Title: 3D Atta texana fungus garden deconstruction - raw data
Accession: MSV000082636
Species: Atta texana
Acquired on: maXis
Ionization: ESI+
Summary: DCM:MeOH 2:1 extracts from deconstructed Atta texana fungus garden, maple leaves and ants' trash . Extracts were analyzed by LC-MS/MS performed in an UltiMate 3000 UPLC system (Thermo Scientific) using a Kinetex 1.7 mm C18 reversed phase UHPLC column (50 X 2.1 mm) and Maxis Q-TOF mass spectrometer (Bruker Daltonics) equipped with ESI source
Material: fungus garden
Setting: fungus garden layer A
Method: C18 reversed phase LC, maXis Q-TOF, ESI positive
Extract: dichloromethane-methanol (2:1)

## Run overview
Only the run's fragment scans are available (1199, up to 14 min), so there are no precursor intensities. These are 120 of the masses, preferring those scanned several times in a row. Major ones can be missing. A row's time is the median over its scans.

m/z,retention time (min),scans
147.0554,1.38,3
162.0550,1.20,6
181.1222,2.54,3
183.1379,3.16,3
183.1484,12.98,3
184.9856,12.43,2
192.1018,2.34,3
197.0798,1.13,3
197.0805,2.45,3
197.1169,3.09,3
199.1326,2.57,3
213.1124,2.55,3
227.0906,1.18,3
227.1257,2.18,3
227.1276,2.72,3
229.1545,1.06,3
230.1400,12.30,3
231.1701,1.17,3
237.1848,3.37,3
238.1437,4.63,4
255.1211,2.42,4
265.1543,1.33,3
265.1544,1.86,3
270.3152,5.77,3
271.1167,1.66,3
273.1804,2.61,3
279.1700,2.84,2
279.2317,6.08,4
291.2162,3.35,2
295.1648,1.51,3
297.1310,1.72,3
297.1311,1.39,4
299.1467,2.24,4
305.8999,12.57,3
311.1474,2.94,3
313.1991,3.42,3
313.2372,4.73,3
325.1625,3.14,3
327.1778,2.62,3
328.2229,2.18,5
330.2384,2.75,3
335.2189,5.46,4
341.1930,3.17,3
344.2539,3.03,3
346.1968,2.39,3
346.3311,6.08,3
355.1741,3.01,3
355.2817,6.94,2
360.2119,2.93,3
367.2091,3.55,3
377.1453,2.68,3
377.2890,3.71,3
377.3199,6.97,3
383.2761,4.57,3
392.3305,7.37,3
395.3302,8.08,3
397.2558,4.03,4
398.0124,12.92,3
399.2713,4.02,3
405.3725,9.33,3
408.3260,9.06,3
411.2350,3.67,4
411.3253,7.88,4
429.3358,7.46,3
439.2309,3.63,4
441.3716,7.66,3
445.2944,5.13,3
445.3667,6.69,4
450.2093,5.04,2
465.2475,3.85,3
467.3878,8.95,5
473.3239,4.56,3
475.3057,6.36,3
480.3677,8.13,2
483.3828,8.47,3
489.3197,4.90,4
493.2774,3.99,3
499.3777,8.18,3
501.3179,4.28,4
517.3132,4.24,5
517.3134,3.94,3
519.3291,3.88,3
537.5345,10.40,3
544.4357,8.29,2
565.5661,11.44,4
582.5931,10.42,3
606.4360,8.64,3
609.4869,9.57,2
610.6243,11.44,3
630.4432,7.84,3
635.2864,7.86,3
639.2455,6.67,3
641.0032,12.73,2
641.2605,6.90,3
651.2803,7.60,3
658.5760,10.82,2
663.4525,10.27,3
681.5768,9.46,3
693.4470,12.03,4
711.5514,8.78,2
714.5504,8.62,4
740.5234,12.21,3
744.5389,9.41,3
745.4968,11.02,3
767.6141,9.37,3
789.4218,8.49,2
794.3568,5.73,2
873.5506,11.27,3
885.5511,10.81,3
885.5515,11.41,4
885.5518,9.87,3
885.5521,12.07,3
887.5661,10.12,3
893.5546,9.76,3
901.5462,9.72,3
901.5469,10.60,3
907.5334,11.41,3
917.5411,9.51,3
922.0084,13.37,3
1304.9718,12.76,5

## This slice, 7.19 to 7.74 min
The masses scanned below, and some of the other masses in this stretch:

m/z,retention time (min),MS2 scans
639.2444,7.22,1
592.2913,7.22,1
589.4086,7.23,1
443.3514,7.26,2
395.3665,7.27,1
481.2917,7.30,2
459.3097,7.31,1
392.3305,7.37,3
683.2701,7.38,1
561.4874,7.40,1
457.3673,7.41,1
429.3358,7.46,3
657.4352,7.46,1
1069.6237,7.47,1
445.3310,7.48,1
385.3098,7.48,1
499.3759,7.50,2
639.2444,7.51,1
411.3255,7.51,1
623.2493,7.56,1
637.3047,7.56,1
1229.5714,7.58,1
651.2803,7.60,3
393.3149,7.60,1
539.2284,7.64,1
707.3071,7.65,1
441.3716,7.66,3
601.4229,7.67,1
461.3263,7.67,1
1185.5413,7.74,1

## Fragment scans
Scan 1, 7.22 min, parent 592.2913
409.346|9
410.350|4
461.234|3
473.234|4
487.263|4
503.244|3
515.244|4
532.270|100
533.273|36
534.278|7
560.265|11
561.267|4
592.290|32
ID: C35H38N5O4+; most likely C35H37N5O4 as [M+H]+. No structure assigned. (p = 0.73). Class: Tetrapyrroles and derivatives.
Peak formulas, by exact mass: 473.234: C31H29N4O+ | 515.244: C33H31N4O2+ (C2H7NO2 lost) | 532.270: C33H34N5O2+ (C2H4O2 lost) | 560.265: C34H34N5O3+ (CH4O lost) | 592.290: C35H38N5O4+ precursor

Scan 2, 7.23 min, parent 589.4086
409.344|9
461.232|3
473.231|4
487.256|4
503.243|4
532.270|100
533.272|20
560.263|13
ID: Tentative composition C35H57O7+. This scan alone may not settle the call. Some main peaks are unassigned, so the spectrum may be mixed.

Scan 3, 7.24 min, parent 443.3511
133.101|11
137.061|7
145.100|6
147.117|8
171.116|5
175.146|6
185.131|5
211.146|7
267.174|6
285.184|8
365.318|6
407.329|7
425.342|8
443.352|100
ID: The ion is C29H47O3+. This scan alone may not settle the call. (p = 0.97).
Peak formulas, by exact mass: 147.117: C11H15+ | 171.116: C13H15+ | 285.184: C19H25O2+ | 407.329: C29H43O+ (2 H2O lost) | 425.342: C29H45O2+ (H2O lost) | 443.352: C29H47O3+ precursor

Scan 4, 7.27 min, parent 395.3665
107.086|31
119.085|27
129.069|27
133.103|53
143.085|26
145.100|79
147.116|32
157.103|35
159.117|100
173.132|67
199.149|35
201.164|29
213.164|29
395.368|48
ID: Low-mass fragments fit 173.132 C13H17+, 159.117 C12H15+, 143.085 C11H11+, 119.085 C9H11+, 107.086 C8H11+. No formula scored well. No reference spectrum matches.

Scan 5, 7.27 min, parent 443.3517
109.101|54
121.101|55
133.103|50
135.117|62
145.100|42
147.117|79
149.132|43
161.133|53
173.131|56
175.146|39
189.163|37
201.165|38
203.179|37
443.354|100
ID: The ion is C29H47O3+. (p = 1.00).
Peak formulas, by exact mass: 109.101: C8H13+ | 135.117: C10H15+ | 147.117: C11H15+ | 149.132: C11H17+ | 161.133: C12H17+ | 189.163: C14H21+ | 203.179: C15H23+ | 443.354: C29H47O3+ precursor
Ranked candidates for C29H46O3 [M+H]+: 4beta-methylzymosterol-4alpha-carboxylate, CC(C)=CCCC(C)C1CCC2C3=C(CCC21C)C1(C)CCC(O)C(C)(C(=O)O)C1CC3 (0.14) | CCOC(=O)C(C)=CCCC(C)C1CCC2C3CC=C4CC(O)CCC4(C)C3CCC12C (0.04) | none of these (0.82)

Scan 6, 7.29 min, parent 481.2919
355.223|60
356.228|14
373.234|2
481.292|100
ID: C28H42NaO5+; most likely C28H42O5 as [M+Na]+. No structure assigned. (p = 0.84). Class: Prenol lipids.
Peak formulas, by exact mass: 355.223: C21H32NaO3+ | 481.292: C28H42NaO5+ precursor

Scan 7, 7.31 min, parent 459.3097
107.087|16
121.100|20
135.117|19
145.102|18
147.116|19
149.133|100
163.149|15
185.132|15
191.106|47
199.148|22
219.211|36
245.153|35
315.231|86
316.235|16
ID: Appears at about the same time as scan 6, and the two masses fit one molecule, C28H42O5, as [M+Na]+ there and [M+H]+ here. So this ion is probably C28H43O5+.
Peak formulas, by exact mass: 135.117: C10H15+ | 147.116: C11H15+ | 149.133: C11H17+ | 163.149: C12H19+ | 185.132: C14H17+ | 191.106: C12H15O2+ | 199.148: C15H19+ | 219.211: C16H27+ | 245.153: C16H21O2+ | 315.231: C21H31O2+
Ranked candidates for C28H42O5 [M+H]+: Chaxine B, CC(C)C(C)C=CC(C)C1CCC2C(=CC(=O)OC3(C)CCC(O)CC3=O)C(=O)CCC21C (0.19) | none of these (0.81)

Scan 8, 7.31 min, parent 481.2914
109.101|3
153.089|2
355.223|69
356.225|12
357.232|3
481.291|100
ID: C28H42NaO5+; most likely C28H42O5 as [M+Na]+. No structure assigned. (p = 0.76).
Peak formulas, by exact mass: 109.101: C8H13+ | 355.223: C21H32NaO3+ | 481.291: C28H42NaO5+ precursor

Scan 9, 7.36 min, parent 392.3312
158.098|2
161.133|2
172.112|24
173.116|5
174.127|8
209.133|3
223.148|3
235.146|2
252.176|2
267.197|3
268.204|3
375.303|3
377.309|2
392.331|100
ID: Tentative composition C28H42N+. This scan alone may not settle the call. (p = 0.80).
Peak formulas, by exact mass: 161.133: C12H17+ | 172.112: C12H14N+ | 174.127: C12H16N+ | 209.133: C16H17+ | 223.148: C17H19+ | 252.176: C18H22N+ | 267.197: C19H25N+• | 375.303: C28H39+ (NH3 lost) | 392.331: C28H42N+ precursor

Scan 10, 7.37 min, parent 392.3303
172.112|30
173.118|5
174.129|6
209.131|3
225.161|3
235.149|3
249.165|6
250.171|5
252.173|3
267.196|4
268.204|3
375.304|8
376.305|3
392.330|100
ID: Tentative composition C28H42N+. This scan alone may not settle the call. (p = 0.80).
Peak formulas, by exact mass: 172.112: C12H14N+ | 174.129: C12H16N+ | 209.131: C16H17+ | 235.149: C18H19+ | 249.165: C19H21+ | 250.171: C19H22+• | 375.304: C28H39+ (NH3 lost) | 392.330: C28H42N+ precursor

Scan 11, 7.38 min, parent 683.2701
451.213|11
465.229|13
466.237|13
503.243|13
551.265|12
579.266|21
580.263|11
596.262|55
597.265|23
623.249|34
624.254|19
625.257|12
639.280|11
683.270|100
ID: Precursor loses CO2 to 639.280, C2H4O2 to 623.249. No formula scored well. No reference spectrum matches.

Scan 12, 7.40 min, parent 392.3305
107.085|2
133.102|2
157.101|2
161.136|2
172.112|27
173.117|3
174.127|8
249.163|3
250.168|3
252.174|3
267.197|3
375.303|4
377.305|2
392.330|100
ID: Tentative composition C28H42N+. This scan alone may not settle the call. (p = 0.70).
Peak formulas, by exact mass: 107.085: C8H11+ | 157.101: C12H13+ | 172.112: C12H14N+ | 174.127: C12H16N+ | 249.163: C19H21+ | 252.174: C18H22N+ | 267.197: C19H25N+• | 375.303: C28H39+ (NH3 lost) | 392.330: C28H42N+ precursor

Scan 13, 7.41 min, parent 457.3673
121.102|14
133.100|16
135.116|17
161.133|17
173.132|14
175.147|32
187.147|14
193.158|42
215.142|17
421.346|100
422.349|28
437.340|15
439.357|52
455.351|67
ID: The ion is C30H49O3+. This scan alone may not settle the call. (p = 0.97).
Peak formulas, by exact mass: 161.133: C12H17+ | 173.132: C13H17+ | 175.147: C13H19+ | 193.158: C13H21O+ | 215.142: C15H19O+ | 421.346: C30H45O+ (2 H2O lost) | 439.357: C30H47O2+ (H2O lost)

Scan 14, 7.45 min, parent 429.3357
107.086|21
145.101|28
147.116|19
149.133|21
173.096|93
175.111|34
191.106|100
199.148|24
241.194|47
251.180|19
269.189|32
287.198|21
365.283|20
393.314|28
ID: C28H45O3+; most likely C28H44O3 as [M+H]+. No structure assigned. (p = 0.74).
Peak formulas, by exact mass: 107.086: C8H11+ | 147.116: C11H15+ | 149.133: C11H17+ | 173.096: C12H13O+ | 175.111: C12H15O+ | 191.106: C12H15O2+ | 199.148: C15H19+ | 269.189: C19H25O+ | 365.283: C26H37O+ | 393.314: C28H41O+ (2 H2O lost)
Ranked candidates for C28H44O3 [M+H]+: Ergosterol peroxide, CC(C)C(C)C=CC(C)C1CCC2C1(C)CCC1C23C=CC2(CC(O)CCC12C)OO3 (0.24) | 3beta,5alpha-dihydroxyergosta-7,22-dien-6-one, CC(C)C(C)C=CC(C)C1CCC2C3=CC(=O)C4(O)CC(O)CCC4(C)C3CCC21C (0.22) | Ananstrep C, CC(C)C(C)C=CC(C)C1CCC2C3=C(CCC21C)C1(C)CCC(O)CC12OC2C3O (0.07) | none of these (0.47)

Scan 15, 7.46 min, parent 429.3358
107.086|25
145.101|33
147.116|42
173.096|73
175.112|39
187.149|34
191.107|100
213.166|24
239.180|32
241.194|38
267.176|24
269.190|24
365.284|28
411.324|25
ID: The ion is C28H45O3+. (p = 1.00).
Peak formulas, by exact mass: 107.086: C8H11+ | 147.116: C11H15+ | 173.096: C12H13O+ | 175.112: C12H15O+ | 187.149: C14H19+ | 191.107: C12H15O2+ | 239.180: C18H23+ | 241.194: C18H25+ | 269.190: C19H25O+ | 365.284: C26H37O+ | 411.324: C28H43O2+ (H2O lost)

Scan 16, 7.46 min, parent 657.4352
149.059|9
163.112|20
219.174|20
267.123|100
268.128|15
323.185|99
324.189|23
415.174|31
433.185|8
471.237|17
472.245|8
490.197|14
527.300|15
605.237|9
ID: Tentatively CC(C)(C)c1cc(CCC(=O)OCC(CO)(CO)COC(=O)CCc2cc(C(C)(C)C)c(O)c(C(C)(C)C)c2)cc(C(C)(C)C)c1O (C39H60O8, [M+H]+). (p = 0.63). Class: Benzene and substituted derivatives.
Peak formulas, by exact mass: 149.059: C9H9O2+ | 163.112: C11H15O+ | 219.174: C15H23O+ | 267.123: C14H19O5+ | 323.185: C18H27O5+ | 415.174: C23H27O7+ | 433.185: C23H29O8+ | 471.237: C27H35O7+ | 527.300: C31H43O7+
Ranked candidates for C39H60O8 [M+H]+: CC(C)(C)c1cc(CCC(=O)OCC(CO)(CO)COC(=O)CCc2cc(C(C)(C)C)c(O)c(C(C)(C)C)c2)cc(C(C)(C)C)c1O (0.63) | CC(C)(C)c1cc(CCC(=O)OCC(C)(COC(=O)CCc2cc(C(C)(C)C)c(O)c(C(C)(C)C)c2)C(O)O)cc(C(C)(C)C)c1O (0.07) | none of these (0.30)

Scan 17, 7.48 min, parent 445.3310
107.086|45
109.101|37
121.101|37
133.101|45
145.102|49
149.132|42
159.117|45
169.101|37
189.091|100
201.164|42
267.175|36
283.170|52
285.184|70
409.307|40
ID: C28H45O4+; most likely C28H44O4 as [M+H]+. No structure assigned. This scan alone may not settle the call. (p = 0.79).
Peak formulas, by exact mass: 107.086: C8H11+ | 109.101: C8H13+ | 149.132: C11H17+ | 159.117: C12H15+ | 169.101: C13H13+ | 189.091: C12H13O2+ | 201.164: C15H21+ | 285.184: C19H25O2+

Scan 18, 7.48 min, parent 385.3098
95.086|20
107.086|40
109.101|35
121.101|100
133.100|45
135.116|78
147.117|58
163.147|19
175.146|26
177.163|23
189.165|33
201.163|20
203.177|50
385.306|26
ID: The ion is C26H41O2+.

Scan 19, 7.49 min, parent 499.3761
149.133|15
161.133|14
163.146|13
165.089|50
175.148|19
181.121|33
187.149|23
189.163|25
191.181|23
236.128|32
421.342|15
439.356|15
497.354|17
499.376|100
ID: Tentative composition C32H51O4+.

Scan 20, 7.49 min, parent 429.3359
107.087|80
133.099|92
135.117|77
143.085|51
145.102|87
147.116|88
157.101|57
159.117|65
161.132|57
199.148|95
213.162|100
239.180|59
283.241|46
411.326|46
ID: C28H45O3+; most likely C28H44O3 as [M+H]+. No structure assigned. (p = 0.73). Class: Steroids and steroid derivatives.
Peak formulas, by exact mass: 135.117: C10H15+ | 143.085: C11H11+ | 147.116: C11H15+ | 157.101: C12H13+ | 159.117: C12H15+ | 161.132: C12H17+ | 199.148: C15H19+ | 239.180: C18H23+ | 283.241: C21H31+ | 411.326: C28H43O2+ (H2O lost)

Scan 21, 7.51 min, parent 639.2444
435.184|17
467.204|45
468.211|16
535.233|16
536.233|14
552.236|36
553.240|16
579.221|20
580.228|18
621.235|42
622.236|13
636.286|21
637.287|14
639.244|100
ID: The ion is C35H35N4O8+. (p = 0.90). Class: Tetrapyrroles and derivatives.
Peak formulas, by exact mass: 435.184: C32H23N2+ | 468.211: C25H30N3O6+ | 579.221: C33H31N4O6+ (C2H4O2 lost) | 621.235: C35H33N4O7+ (H2O lost) | 639.244: C35H35N4O8+ precursor
Ranked candidates for C35H34N4O8 [M+H]+: CCC1=C(C)c2cc3[nH]c(cc4nc(c5c6[nH]c(cc1n2)c(C)c6C(=O)C5(O)C(=O)OC)C(C=CC(=O)O)=C4C)c(C)c3C(O)CO (in silico) (0.05) | C=CC1=C(C)C2=NC1=CC1=NC(=C(CC)C1=CO)C=C1N=C3C(=C1C)C(=O)C(O)(C(=O)OC)C3=C1NC(=C2)C(C)(O)C1CCC(=O)O (0.03) | C=Cc1c(C)c2cc3nc(c4c5[nH]c(cc6nc(cc1[nH]2)C(C)(O)C6(O)CC)c(C)c5C(=O)C4(O)C(=O)OC)C(C=CC(=O)O)=C3C (in silico) (0.03) | none of these (0.89)

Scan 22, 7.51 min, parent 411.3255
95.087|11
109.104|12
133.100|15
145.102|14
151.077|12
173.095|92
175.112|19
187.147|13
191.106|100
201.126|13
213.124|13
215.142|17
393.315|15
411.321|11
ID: Appears at about the same time as scan 14, and the two masses fit one molecule, C28H44O3, as [M+H]+ there and [M+H-H2O]+ here. The ion is then C28H43O2+.
Peak formulas, by exact mass: 173.095: C12H13O+ | 175.112: C12H15O+ | 191.106: C12H15O2+ | 201.126: C14H17O+ | 215.142: C15H19O+ | 393.315: C28H41O+ (H2O lost) | 411.321: C28H43O2+ precursor

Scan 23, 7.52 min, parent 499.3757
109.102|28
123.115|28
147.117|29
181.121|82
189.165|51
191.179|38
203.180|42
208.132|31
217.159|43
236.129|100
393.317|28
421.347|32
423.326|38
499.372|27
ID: The ion is C32H51O4+. This scan alone may not settle the call.

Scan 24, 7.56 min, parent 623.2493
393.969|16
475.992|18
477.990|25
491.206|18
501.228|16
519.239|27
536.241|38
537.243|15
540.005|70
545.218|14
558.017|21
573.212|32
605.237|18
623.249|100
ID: C35H35N4O7+; most likely C35H34N4O7 as [M+H]+. No structure assigned.

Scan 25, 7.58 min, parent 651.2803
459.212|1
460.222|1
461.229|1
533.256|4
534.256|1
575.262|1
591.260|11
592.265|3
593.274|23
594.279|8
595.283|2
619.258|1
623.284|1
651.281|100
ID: Tentative composition C37H39N4O7+. This scan alone may not settle the call. (p = 0.79).
Peak formulas, by exact mass: 460.222: C27H30N3O4+ | 591.260: C35H35N4O5+ (C2H4O2 lost) | 593.274: C35H37N4O5+ (C2H2O2 lost) | 651.281: C37H39N4O7+ precursor

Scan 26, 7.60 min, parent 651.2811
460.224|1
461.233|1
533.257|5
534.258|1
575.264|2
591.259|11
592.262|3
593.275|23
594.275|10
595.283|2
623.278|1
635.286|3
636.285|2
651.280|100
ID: Tentative composition C37H39N4O7+. This scan alone may not settle the call. (p = 0.74).
Peak formulas, by exact mass: 533.257: C35H35NO4+• | 575.264: C35H35N4O4+ (C2H4O3 lost) | 591.259: C35H35N4O5+ (C2H4O2 lost) | 593.275: C35H37N4O5+ (C2H2O2 lost) | 595.283: C36H39N2O6+ (CN2O lost) | 651.280: C37H39N4O7+ precursor

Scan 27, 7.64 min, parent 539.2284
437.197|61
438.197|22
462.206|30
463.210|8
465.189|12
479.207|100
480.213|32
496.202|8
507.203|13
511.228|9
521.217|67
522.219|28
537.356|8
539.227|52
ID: Precursor loses H2O to 521.217, CH4O to 507.203, C2H4O2 to 479.207. No formula scored well. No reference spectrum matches.

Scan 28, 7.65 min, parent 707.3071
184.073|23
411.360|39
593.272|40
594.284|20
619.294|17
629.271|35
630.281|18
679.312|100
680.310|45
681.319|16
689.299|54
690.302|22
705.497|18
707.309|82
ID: Tentative composition C40H43N4O8+. (p = 0.60).
Peak formulas, by exact mass: 594.284: C37H40NO6+ | 619.294: C37H39N4O5+ (C3H4O3 lost) | 629.271: C35H39N3O8+• | 630.281: C35H40N3O8+ (C5H3N lost) | 679.312: C39H43N4O7+ (CO lost) | 689.299: C40H41N4O7+ (H2O lost) | 707.309: C40H43N4O8+ precursor

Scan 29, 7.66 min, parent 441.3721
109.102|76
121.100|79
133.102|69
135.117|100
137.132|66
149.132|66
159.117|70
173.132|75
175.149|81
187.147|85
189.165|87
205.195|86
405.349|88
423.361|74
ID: The ion is C30H49O2+. (p = 1.00). Class: Prenol lipids.
Peak formulas, by exact mass: 109.102: C8H13+ | 135.117: C10H15+ | 137.132: C10H17+ | 149.132: C11H17+ | 159.117: C12H15+ | 173.132: C13H17+ | 205.195: C15H25+ | 423.361: C30H47O+ (H2O lost)

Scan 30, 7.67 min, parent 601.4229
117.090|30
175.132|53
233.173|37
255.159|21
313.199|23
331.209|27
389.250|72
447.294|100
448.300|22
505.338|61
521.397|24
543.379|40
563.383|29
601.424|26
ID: Tentative composition C40H57O4+. This scan alone may not settle the call.

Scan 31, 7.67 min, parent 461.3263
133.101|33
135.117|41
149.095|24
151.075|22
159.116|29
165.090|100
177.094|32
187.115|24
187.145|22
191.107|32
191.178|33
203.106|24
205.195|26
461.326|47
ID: Tentative composition C28H45O5+.

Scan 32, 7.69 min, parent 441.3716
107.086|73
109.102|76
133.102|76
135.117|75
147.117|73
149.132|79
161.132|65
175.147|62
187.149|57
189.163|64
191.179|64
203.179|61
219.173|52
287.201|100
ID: The ion is C30H49O2+. (p = 1.00).
Peak formulas, by exact mass: 107.086: C8H11+ | 109.102: C8H13+ | 135.117: C10H15+ | 147.117: C11H15+ | 149.132: C11H17+ | 161.132: C12H17+ | 187.149: C14H19+ | 189.163: C14H21+ | 191.179: C14H23+ | 203.179: C15H23+ | 287.201: C19H27O2+

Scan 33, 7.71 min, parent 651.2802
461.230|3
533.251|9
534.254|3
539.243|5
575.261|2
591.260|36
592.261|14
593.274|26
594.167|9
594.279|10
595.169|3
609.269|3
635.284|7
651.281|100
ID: Tentative composition C37H39N4O7+. This scan alone may not settle the call. (p = 0.80).
Peak formulas, by exact mass: 591.260: C35H35N4O5+ (C2H4O2 lost) | 593.274: C35H37N4O5+ (C2H2O2 lost) | 609.269: C35H37N4O6+ (C2H2O lost) | 651.281: C37H39N4O7+ precursor

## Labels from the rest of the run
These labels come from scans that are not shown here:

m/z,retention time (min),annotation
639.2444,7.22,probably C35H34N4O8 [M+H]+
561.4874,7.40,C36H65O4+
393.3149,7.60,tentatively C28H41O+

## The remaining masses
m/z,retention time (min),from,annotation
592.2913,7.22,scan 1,probably C35H37N5O4 [M+H]+
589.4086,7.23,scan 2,tentatively C35H57O7+ (the spectrum may be mixed)
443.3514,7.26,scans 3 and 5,probably C29H47O3+
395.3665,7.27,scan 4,unlabelled
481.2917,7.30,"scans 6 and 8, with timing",probably [M+Na]+ of the molecule that gives 459.3097 (C28H42O5)
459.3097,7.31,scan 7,probably C28H42O5 [M+H]+
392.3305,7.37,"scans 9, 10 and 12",tentatively C28H42N+
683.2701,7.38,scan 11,unlabelled
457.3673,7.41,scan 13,probably C30H49O3+
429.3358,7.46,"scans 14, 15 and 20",probably C28H44O3 [M+H]+
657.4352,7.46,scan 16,"tentatively CC(C)(C)c1cc(CCC(=O)OCC(CO)(CO)COC(=O)CCc2cc(C(C)(C)C)c(O)c(C(C)(C)C)c2)cc(C(C)(C)C)c1O, C39H60O8 [M+H]+, usually a lab contaminant"
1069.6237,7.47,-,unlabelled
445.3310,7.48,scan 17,probably C28H44O4 [M+H]+
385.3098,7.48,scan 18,probably C26H41O2+
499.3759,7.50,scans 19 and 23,tentatively C32H51O4+
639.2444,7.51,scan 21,C35H35N4O8+
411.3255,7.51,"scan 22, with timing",probably [M+H-H2O]+ of the molecule that gives 429.3358 (C28H44O3)
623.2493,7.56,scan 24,probably C35H34N4O7 [M+H]+
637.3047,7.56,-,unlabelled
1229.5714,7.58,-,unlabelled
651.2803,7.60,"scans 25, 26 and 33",tentatively C37H39N4O7+
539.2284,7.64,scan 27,unlabelled
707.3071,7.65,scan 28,tentatively C40H43N4O8+
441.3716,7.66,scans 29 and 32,C30H49O2+
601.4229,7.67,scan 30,tentatively C40H57O4+
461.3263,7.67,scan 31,tentatively C28H45O5+
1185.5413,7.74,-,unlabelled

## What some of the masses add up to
- At 7.31 min, 2 masses probably come from one molecule, C28H42O5: 459.3097 [M+H]+ and 481.2917 [M+Na]+.
- At 7.46 min, 2 masses probably come from one molecule, C28H44O3: 429.3358 [M+H]+ and 411.3255 [M+H-H2O]+.